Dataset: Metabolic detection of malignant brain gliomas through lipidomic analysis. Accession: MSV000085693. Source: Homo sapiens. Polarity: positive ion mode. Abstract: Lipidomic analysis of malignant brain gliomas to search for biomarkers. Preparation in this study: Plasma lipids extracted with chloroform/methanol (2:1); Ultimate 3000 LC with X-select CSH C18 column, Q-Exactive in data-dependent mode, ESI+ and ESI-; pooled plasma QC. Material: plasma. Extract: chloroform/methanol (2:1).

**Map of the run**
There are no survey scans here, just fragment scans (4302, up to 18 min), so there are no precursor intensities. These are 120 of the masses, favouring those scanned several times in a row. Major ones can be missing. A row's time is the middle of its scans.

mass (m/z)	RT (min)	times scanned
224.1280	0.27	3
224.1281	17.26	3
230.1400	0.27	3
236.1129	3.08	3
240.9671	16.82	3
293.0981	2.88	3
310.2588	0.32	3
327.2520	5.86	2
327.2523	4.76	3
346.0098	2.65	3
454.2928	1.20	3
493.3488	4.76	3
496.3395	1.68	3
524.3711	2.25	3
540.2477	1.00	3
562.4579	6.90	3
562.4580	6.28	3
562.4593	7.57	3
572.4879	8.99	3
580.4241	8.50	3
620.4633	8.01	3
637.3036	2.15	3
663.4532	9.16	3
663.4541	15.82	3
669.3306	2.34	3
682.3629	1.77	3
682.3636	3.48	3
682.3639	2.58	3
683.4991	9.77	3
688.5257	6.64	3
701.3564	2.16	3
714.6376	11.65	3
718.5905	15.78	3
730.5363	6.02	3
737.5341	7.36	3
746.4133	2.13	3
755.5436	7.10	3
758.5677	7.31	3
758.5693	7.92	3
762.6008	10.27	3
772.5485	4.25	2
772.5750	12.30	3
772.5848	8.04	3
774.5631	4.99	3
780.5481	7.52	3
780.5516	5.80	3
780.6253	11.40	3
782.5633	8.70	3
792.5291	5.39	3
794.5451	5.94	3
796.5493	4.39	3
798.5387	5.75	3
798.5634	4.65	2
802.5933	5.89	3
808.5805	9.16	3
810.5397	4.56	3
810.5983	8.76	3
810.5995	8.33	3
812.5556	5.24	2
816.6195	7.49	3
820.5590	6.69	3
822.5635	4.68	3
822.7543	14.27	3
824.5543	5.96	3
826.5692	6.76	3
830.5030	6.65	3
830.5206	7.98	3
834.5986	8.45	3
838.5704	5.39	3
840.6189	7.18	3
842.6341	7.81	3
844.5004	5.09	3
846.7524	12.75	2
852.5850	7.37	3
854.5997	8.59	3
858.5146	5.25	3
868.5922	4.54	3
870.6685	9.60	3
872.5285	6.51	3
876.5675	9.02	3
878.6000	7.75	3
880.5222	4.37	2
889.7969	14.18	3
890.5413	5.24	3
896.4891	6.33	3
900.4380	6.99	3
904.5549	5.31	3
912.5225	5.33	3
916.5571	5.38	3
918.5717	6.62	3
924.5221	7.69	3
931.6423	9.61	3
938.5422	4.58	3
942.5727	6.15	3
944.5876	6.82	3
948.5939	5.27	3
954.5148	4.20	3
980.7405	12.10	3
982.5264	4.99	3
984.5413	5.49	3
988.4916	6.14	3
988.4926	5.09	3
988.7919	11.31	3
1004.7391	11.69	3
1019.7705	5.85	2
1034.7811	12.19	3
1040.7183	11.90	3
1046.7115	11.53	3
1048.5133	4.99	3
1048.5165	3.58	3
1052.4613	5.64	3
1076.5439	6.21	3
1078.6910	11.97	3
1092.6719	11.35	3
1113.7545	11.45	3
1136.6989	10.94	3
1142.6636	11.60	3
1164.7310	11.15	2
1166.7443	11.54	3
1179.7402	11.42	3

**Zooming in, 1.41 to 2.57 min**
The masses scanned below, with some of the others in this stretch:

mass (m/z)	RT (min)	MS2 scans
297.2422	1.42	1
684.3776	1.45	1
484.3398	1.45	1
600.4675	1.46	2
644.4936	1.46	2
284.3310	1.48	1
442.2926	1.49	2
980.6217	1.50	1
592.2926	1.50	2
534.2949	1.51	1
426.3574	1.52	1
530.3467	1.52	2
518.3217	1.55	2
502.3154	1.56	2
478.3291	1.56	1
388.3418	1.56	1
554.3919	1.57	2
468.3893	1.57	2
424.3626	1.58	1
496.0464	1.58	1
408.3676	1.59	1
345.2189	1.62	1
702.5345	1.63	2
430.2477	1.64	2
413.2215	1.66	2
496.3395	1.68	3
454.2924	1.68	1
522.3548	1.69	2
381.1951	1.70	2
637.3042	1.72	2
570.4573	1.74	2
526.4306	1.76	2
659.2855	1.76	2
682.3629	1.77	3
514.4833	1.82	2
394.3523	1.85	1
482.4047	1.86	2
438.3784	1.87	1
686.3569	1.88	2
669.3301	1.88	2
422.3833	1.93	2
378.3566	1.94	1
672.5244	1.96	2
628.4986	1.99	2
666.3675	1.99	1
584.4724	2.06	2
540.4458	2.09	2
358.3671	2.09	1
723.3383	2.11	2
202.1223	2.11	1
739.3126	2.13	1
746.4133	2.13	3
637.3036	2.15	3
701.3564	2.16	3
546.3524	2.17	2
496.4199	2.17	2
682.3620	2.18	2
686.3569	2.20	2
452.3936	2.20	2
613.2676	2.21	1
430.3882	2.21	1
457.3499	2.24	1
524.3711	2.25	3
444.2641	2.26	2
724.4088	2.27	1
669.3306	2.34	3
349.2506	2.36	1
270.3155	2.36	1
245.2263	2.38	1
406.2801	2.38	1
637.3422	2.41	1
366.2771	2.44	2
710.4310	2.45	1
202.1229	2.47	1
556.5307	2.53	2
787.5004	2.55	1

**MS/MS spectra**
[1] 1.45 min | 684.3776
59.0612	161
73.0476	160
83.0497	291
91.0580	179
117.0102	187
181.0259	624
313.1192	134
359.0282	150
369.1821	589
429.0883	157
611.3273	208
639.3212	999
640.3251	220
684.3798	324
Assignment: Mass differences fit C2H7N to 639.3212. By mass alone: 59.0612 C2H7N2+.

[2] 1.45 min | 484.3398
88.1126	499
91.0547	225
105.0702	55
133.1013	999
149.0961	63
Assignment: Formula candidates: C30H46NO4+, score 0.53; C23H51NO7P+, score 0.10. If C30H46NO4+: assigned ions: 149.0961 C10H13O+, 133.1013 C10H13+, 105.0702 C8H9+, 91.0547 C7H7+, 88.1126 C5H14N+.

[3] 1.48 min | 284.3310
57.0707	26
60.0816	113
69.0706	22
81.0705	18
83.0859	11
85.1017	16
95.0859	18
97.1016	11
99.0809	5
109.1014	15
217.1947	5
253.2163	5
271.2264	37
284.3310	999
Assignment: [M]+ of C19H42N; a weak lead is cetrimonium, CCCCCCCCCCCCCCCC[N+](C)(C)C or something close to it.
Peaks: 57.0707 C4H9+ | 60.0816 C3H10N+ | 69.0706 C5H9+ | 83.0859 C6H11+ | 85.1017 C6H13+ (loss of C13H29N) | 97.1016 C7H13+ | 284.3310 precursor

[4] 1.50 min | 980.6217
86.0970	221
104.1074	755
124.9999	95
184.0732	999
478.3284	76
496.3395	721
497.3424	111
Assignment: By mass alone: 104.1074 C5H14NO+, 86.0970 C5H12N+. Commonly read as 104.1074 (choline), though other structures fit.

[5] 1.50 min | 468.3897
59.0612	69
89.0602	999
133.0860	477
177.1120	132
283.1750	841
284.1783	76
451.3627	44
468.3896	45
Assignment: Ion C24H54NO7+, likely [M+NH4]+ of C24H50O7; structure open.
Peaks: 283.1750 C12H27O7+ (loss of C12H27N) | 451.3627 C24H51O7+ (loss of NH3) | 468.3896 precursor
Candidates for C24H50O7 [M+NH4]+, with the chance of each: 0.14 Hexaethylene glycol monododecyl ether, CCCCCCCCCCCCOCCOCCOCCOCCOCCOCCO | 0.10 CCCCCCCCCCC(C)OCCOCCOCCOCCOCCOCCO (in silico) | 0.05 CC(C)CC(C)CC(CC(C)C)OCCOCCOCCOCCOCCOCCO | 0.71 something else

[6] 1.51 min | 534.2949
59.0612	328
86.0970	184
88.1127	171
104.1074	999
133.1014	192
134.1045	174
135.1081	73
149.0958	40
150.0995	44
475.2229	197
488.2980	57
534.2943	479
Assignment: Probably LPC 16:0, C24H50NO7P, as [M+K]+.
Peaks: 86.0970 C5H12N+ | 88.1127 C5H14N+ | 104.1074 C5H14NO+ | 133.1014 C10H13+ | 149.0958 C10H13O+ | 475.2229 C21H41KO7P+ (loss of C3H9N) | 534.2943 precursor

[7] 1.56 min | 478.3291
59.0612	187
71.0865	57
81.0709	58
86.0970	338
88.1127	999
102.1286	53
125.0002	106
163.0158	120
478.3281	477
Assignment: Comes out with scan 6, and the two masses fit one molecule, C24H50NO7P, as [M+K]+ there and [M+H-H2O]+ here. A weak lead: LPC 16:0, C24H50NO7P, [M+H-H2O]+.
Peaks: 71.0865 C5H11+ | 81.0709 C6H9+ | 86.0970 C5H12N+ | 88.1127 C5H14N+ | 102.1286 C6H16N+ | 125.0002 C2H6O4P+ | 163.0158 C5H8O4P+ | 478.3281 precursor

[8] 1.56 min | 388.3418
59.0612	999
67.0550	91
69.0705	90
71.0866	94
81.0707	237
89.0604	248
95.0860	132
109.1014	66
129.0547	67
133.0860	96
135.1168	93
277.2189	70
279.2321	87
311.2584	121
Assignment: By mass alone: 135.1168 C10H15+, 109.1014 C8H13+, 95.0860 C7H11+, 89.0604 C4H9O2+, 81.0707 C6H9+, 71.0866 C5H11+, 69.0705 C5H9+, 67.0550 C5H7+, 59.0612 C2H7N2+. Commonly read as 89.0604 (polyethylene glycol unit), though other structures fit.

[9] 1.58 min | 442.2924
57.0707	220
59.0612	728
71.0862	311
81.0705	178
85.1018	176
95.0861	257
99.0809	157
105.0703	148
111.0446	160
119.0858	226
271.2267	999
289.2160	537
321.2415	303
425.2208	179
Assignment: Ion formula probably C20H45NO7P+. Likely class: Glycerophospholipids.
Peaks: 57.0707 C4H9+ | 71.0862 C5H11+ | 81.0705 C6H9+ | 85.1018 C6H13+ | 95.0861 C7H11+ | 99.0809 C6H11O+ | 105.0703 C8H9+ | 111.0446 C6H7O2+ | 119.0858 C9H11+ | 271.2267 C16H31O3+ | 289.2160 C19H29O2+

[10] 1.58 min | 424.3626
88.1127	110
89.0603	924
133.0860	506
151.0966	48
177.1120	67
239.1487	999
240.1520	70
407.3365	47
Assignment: [M+NH4]+ of C22H46O6; probably Laureth-5, CCCCCCCCCCCCOCCOCCOCCOCCOCCO or a near isomer.
Peaks: 151.0966 C6H15O4+ | 239.1487 C10H23O6+ (loss of C12H27N) | 407.3365 C22H47O6+ (loss of NH3)
Candidates for C22H46O6 [M+NH4]+, with the chance of each: 0.49 Laureth-5, CCCCCCCCCCCCOCCOCCOCCOCCOCCO | 0.17 CCCCCCCCCCC(C)OCCOCCOCCOCCOCCO | 0.09 CCCCCCCCCC(CC)OCCOCCOCCOCCOCCO | 0.04 CCCCCCCC(CCCC)OCCOCCOCCOCCOCCO | 0.21 something else

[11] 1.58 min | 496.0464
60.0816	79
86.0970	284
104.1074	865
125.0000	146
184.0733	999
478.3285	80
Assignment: By mass alone: 104.1074 C5H14NO+, 86.0970 C5H12N+, 60.0816 C3H10N+. Commonly read as 104.1074 (choline), though other structures fit.

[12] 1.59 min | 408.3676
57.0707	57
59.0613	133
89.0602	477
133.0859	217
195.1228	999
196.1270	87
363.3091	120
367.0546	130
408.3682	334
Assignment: Ion C22H50NO5+, likely [M+NH4]+ of C22H46O5; structure open.
Peaks: 57.0707 C4H9+ | 195.1228 C8H19O5+ | 363.3091 C20H43O5+ (loss of C2H7N) | 408.3682 precursor
Candidates for C22H46O5 [M+NH4]+, with the chance of each: 0.21 2-[2-[2-(2-tetradecoxyethoxy)ethoxy]ethoxy]ethanol, CCCCCCCCCCCCCCOCCOCCOCCOCCO | 0.03 CCCCCCCCCCCCC(C)OCCOCCOCCOCCO (in silico) | 0.76 something else

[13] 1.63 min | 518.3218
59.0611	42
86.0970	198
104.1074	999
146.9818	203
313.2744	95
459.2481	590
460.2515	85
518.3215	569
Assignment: Comes out with scan 6, and the two masses fit one molecule, C24H50NO7P, as [M+K]+ there and [M+Na]+ here. [M+Na]+ of LPC 16:0, C24H50NO7P; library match, given at the level the spectrum supports. The spectrum gives chain length, not branching or attachment site.
Peaks: 86.0970 C5H12N+ | 104.1074 C5H14NO+ | 146.9818 C2H5NaO4P+ | 313.2744 C19H37O3+ | 459.2481 C21H41NaO7P+ (loss of C3H9N) | 518.3215 precursor

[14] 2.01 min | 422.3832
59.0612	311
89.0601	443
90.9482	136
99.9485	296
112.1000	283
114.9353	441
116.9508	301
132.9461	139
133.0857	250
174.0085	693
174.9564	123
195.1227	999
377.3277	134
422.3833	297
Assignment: Ion C23H52NO5+, likely [M+NH4]+ of C23H48O5; structure open.

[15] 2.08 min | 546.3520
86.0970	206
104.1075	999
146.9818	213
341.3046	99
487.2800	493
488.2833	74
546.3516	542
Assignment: Ion C26H54NNaO7P+, likely [M+Na]+ of C26H54NO7P; structure open.
Peaks: 86.0970 C5H12N+ | 104.1075 C5H14NO+ | 146.9818 C2H5NaO4P+ | 341.3046 C21H41O3+ | 487.2800 C23H45NaO7P+ (loss of C3H9N) | 546.3516 precursor

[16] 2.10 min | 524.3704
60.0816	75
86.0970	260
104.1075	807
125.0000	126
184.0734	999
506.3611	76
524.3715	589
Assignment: Appears at about the same time as scan 15, and together they fit one molecule, C26H54NO7P, as [M+Na]+ there and [M+H]+ here. Level 3: LPC 18:0 | C26H54NO7P | [M+H]+.
Peaks: 60.0816 C3H10N+ | 86.0970 C5H12N+ | 104.1075 C5H14NO+ | 125.0000 C2H6O4P+ | 184.0734 C5H15NO4P+ | 506.3611 C26H53NO6P+ (loss of H2O) | 524.3715 precursor

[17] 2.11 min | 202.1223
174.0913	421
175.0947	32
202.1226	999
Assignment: Tentatively 6-ethoxy-2,4-dimethylquinoline, CCOc1ccc2nc(C)cc(C)c2c1 (C13H15NO, [M+H]+).
Peaks: 174.0913 C11H12NO+ (loss of C2H4) | 202.1226 precursor
Candidates for C13H15NO [M+H]+, with the chance of each: 0.67 6-ethoxy-2,4-dimethylquinoline, CCOc1ccc2nc(C)cc(C)c2c1 | 0.33 something else

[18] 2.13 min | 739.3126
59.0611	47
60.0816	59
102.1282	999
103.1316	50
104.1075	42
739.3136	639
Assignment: Formula candidates: C31H51N2O18+, score 0.10. By mass alone: 102.1282 C6H16N+, 60.0816 C3H10N+.

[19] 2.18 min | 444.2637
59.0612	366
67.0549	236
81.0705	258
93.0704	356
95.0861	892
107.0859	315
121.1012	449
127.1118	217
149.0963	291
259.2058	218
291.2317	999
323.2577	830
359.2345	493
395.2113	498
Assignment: By mass alone: 121.1012 C9H13+, 107.0859 C8H11+, 95.0861 C7H11+, 93.0704 C7H9+, 81.0705 C6H9+, 67.0549 C5H7+, 59.0612 C2H7N2+.

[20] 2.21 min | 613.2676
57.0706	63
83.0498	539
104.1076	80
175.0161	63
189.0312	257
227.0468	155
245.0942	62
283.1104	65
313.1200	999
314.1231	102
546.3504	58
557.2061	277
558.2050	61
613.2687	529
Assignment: Mass differences fit C4H8 to 557.2061. By mass alone: 104.1076 C5H14NO+, 57.0706 C4H9+.

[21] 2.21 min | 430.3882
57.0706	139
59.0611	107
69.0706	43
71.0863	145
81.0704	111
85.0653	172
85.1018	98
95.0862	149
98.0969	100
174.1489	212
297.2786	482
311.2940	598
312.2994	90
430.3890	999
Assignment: Ion formula probably C25H52NO4+.
Peaks: 57.0706 C4H9+ | 69.0706 C5H9+ | 71.0863 C5H11+ | 81.0704 C6H9+ | 85.0653 C5H9O+ | 85.1018 C6H13+ | 95.0862 C7H11+ | 98.0969 C6H12N+ | 174.1489 C9H20NO2+ | 297.2786 C19H37O2+ (loss of C6H15NO2) | 311.2940 C20H39O2+ (loss of C5H13NO2) | 430.3890 precursor

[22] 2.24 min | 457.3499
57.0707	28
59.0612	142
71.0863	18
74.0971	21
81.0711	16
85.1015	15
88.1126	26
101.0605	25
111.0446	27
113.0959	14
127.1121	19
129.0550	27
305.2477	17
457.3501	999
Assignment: By mass alone: 101.0605 C5H9O2+, 88.1126 C5H14N+, 85.1015 C6H13+, 81.0711 C6H9+, 74.0971 C4H12N+, 71.0863 C5H11+, 59.0612 C2H7N2+, 57.0707 C4H9+.

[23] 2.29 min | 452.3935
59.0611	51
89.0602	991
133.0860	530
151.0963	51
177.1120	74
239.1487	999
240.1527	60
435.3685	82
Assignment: [M+NH4]+ of C24H50O6; probably CCCCCCCCCCCCCCOCCOCCOCCOCCOCCO or a near isomer.
Peaks: 151.0963 C6H15O4+ | 239.1487 C10H23O6+ | 435.3685 C24H51O6+ (loss of NH3)

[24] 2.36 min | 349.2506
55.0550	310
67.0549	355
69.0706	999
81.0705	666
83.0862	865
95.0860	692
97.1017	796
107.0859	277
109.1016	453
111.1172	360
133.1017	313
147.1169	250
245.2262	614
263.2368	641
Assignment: Ion C19H38ClO3+, likely [M+H]+ of C19H37ClO3; structure open. Another ion of the same compound would help confirm this.
Peaks: 55.0550 C4H7+ | 67.0549 C5H7+ | 69.0706 C5H9+ | 81.0705 C6H9+ | 83.0862 C6H11+ | 95.0860 C7H11+ | 97.1017 C7H13+ | 107.0859 C8H11+ | 109.1016 C8H13+ | 111.1172 C8H15+ | 133.1017 C10H13+ | 147.1169 C11H15+ | 245.2262 C18H29+ | 263.2368 C18H31O+

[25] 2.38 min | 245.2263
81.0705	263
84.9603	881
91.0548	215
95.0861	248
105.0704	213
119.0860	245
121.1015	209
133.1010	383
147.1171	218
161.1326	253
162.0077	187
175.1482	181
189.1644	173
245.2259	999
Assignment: Composition C18H29+; not identified further.
Peaks: 81.0705 C6H9+ (loss of C12H20) | 91.0548 C7H7+ (loss of C11H22) | 95.0861 C7H11+ (loss of C11H18) | 105.0704 C8H9+ (loss of C10H20) | 119.0860 C9H11+ (loss of C9H18) | 121.1015 C9H13+ (loss of C9H16) | 133.1010 C10H13+ (loss of C8H16) | 147.1171 C11H15+ (loss of C7H14) | 161.1326 C12H17+ (loss of C6H12) | 175.1482 C13H19+ (loss of C5H10) | 189.1644 C14H21+ (loss of C4H8) | 245.2259 precursor
Candidates for C18H30O [M+H-H2O]+, with the chance of each: 0.44 octadeca-7,9,12,15-tetraen-6-ol, CCC=CCC=CCC=CC=CC(O)CCCCC | 0.06 octadeca-3,6,10,12-tetraen-9-ol, CCC=CCC=CCC(O)C=CC=CCCCCC | 0.04 octadeca-4,6,9,12-tetraen-3-ol, CCCCCC=CCC=CCC=CC=CC(O)CC | 0.46 something else

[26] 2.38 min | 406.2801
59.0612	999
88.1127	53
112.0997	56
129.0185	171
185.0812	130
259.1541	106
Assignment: Ion formula probably C20H40NO7+. Some main peaks are unassigned, so the spectrum may be mixed.

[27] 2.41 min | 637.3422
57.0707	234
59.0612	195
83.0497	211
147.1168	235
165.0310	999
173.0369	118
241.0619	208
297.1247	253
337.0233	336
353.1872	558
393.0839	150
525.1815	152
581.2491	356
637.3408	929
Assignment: By mass alone: 147.1168 C11H15+, 59.0612 C2H7N2+, 57.0707 C4H9+.

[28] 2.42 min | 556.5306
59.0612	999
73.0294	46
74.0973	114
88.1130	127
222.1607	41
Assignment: By mass alone: 88.1130 C5H14N+, 74.0973 C4H12N+, 59.0612 C2H7N2+.

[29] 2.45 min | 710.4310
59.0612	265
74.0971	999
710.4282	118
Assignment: Ion formula probably C36H66NNaO9P+. Another ion of the same compound would help confirm this.
Peaks: 74.0971 C4H12N+

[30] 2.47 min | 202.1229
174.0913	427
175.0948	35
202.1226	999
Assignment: Tentatively 6-ethoxy-2,4-dimethylquinoline, CCOc1ccc2nc(C)cc(C)c2c1 (C13H15NO, [M+H]+).
Peaks: 174.0913 C11H12NO+ (loss of C2H4) | 202.1226 precursor
Candidates for C13H15NO [M+H]+, with the chance of each: 0.66 6-ethoxy-2,4-dimethylquinoline, CCOc1ccc2nc(C)cc(C)c2c1 | 0.34 something else

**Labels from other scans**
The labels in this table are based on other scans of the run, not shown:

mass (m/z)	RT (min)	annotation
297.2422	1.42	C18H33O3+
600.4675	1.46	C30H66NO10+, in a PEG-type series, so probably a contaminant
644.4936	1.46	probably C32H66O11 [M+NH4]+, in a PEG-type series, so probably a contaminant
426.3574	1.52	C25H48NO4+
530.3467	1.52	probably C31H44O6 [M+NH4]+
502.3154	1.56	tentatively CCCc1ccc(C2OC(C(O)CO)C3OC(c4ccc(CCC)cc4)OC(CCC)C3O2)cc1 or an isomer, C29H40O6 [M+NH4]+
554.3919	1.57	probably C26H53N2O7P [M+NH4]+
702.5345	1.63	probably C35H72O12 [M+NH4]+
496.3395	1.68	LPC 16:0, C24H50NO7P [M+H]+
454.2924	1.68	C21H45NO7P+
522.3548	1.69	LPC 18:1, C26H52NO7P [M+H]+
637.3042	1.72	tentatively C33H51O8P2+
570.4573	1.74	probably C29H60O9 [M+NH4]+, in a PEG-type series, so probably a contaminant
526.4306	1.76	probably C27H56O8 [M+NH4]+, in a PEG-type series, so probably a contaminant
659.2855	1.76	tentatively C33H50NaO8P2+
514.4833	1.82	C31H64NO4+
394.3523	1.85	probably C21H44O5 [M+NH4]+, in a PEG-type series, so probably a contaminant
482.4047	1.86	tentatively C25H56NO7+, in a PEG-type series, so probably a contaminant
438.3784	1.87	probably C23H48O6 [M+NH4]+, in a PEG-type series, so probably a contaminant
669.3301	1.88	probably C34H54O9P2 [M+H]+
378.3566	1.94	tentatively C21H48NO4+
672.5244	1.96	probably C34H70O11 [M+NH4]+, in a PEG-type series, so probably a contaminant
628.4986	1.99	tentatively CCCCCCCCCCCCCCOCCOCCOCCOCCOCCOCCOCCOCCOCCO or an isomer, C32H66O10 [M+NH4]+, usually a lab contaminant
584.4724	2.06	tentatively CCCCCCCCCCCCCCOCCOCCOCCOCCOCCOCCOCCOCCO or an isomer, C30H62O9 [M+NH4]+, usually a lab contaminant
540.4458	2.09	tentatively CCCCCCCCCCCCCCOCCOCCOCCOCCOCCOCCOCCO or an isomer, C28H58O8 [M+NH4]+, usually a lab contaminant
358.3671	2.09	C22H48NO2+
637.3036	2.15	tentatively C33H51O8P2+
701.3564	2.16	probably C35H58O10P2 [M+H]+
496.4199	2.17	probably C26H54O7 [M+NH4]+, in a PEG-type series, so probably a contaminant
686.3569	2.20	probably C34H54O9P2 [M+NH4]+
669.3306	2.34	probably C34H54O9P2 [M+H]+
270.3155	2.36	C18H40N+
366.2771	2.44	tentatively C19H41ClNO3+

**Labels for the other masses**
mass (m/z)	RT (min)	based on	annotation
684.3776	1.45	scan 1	unlabelled
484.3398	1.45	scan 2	unlabelled
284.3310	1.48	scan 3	tentatively cetrimonium or an isomer, C19H42N [M]+, usually a lab contaminant
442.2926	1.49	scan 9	tentatively C20H45NO7P+
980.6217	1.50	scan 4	unlabelled
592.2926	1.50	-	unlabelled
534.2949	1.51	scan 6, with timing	probably [M+K]+ of the molecule that gives 518.3217 (putatively LPC 16:0)
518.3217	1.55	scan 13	putatively LPC 16:0, C24H50NO7P [M+Na]+
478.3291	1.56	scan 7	tentatively LPC 16:0, C24H50NO7P [M+H-H2O]+
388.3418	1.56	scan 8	unlabelled
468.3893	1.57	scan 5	probably C24H50O7 [M+NH4]+, in a PEG-type series, so probably a contaminant
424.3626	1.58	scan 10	likely Laureth-5 or an isomer, C22H46O6 [M+NH4]+, usually a lab contaminant
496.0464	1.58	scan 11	unlabelled
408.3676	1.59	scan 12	probably C22H46O5 [M+NH4]+
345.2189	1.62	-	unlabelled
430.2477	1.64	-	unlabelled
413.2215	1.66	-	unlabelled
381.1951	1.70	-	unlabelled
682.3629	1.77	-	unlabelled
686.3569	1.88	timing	probably [M+NH4]+ of the molecule that gives 669.3301 (C34H54O9P2)
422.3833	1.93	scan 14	probably C23H48O5 [M+NH4]+
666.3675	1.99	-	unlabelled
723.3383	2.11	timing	probably [M+Na]+ of the molecule that gives 701.3564 (C35H58O10P2)
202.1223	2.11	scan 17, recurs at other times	tentatively 6-ethoxy-2,4-dimethylquinoline, C13H15NO [M+H]+ (perhaps background, or a peak's tail)
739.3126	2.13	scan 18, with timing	probably [M+K]+ of the molecule that gives 701.3564 (C35H58O10P2)
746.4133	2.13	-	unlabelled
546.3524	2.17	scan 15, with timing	probably [M+Na]+ of the molecule that gives 524.3711 (LPC 18:0)
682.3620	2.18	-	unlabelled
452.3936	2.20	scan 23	likely CCCCCCCCCCCCCCOCCOCCOCCOCCOCCO or an isomer, C24H50O6 [M+NH4]+, usually a lab contaminant
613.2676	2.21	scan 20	unlabelled
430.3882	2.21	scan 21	tentatively C25H52NO4+
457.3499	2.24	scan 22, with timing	probably [M+Na]+ of the molecule that gives 452.3936 (likely CCCCCCCCCCCCCCOCCOCCOCCOCCOCCO or an isomer), usually a lab contaminant
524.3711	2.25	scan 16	LPC 18:0, C26H54NO7P [M+H]+
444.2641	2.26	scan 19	unlabelled
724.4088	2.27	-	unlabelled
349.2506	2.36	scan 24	probably C19H37ClO3 [M+H]+
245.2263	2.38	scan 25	C18H29+
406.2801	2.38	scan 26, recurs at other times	tentatively C20H40NO7+ (the spectrum may be mixed) (perhaps background, or a peak's tail)
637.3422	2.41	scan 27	unlabelled
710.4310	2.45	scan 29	tentatively C36H66NNaO9P+
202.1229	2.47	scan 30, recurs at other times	tentatively 6-ethoxy-2,4-dimethylquinoline, C13H15NO [M+H]+ (perhaps background, or a peak's tail)
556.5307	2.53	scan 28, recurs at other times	unlabelled (perhaps background, or a peak's tail)
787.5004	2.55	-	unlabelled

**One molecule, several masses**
- At 1.55 min, 2 masses probably come from one molecule, putatively LPC 16:0 (C24H50NO7P): 518.3217 [M+Na]+ and 534.2949 [M+K]+.
- At 1.88 min, 2 masses probably come from one molecule, C34H54O9P2: 669.3301 [M+H]+ and 686.3569 [M+NH4]+.
- At 2.16 min, 3 masses probably come from one molecule, C35H58O10P2: 701.3564 [M+H]+, 723.3383 [M+Na]+ and 739.3126 [M+K]+.
- At 2.20 min, 2 masses probably come from one molecule, likely CCCCCCCCCCCCCCOCCOCCOCCOCCOCCO or an isomer (C24H50O6), usually a lab contaminant: 452.3936 [M+NH4]+ and 457.3499 [M+Na]+.
- At 2.25 min, 2 masses probably come from one molecule, LPC 18:0 (C26H54NO7P): 524.3711 [M+H]+ and 546.3524 [M+Na]+.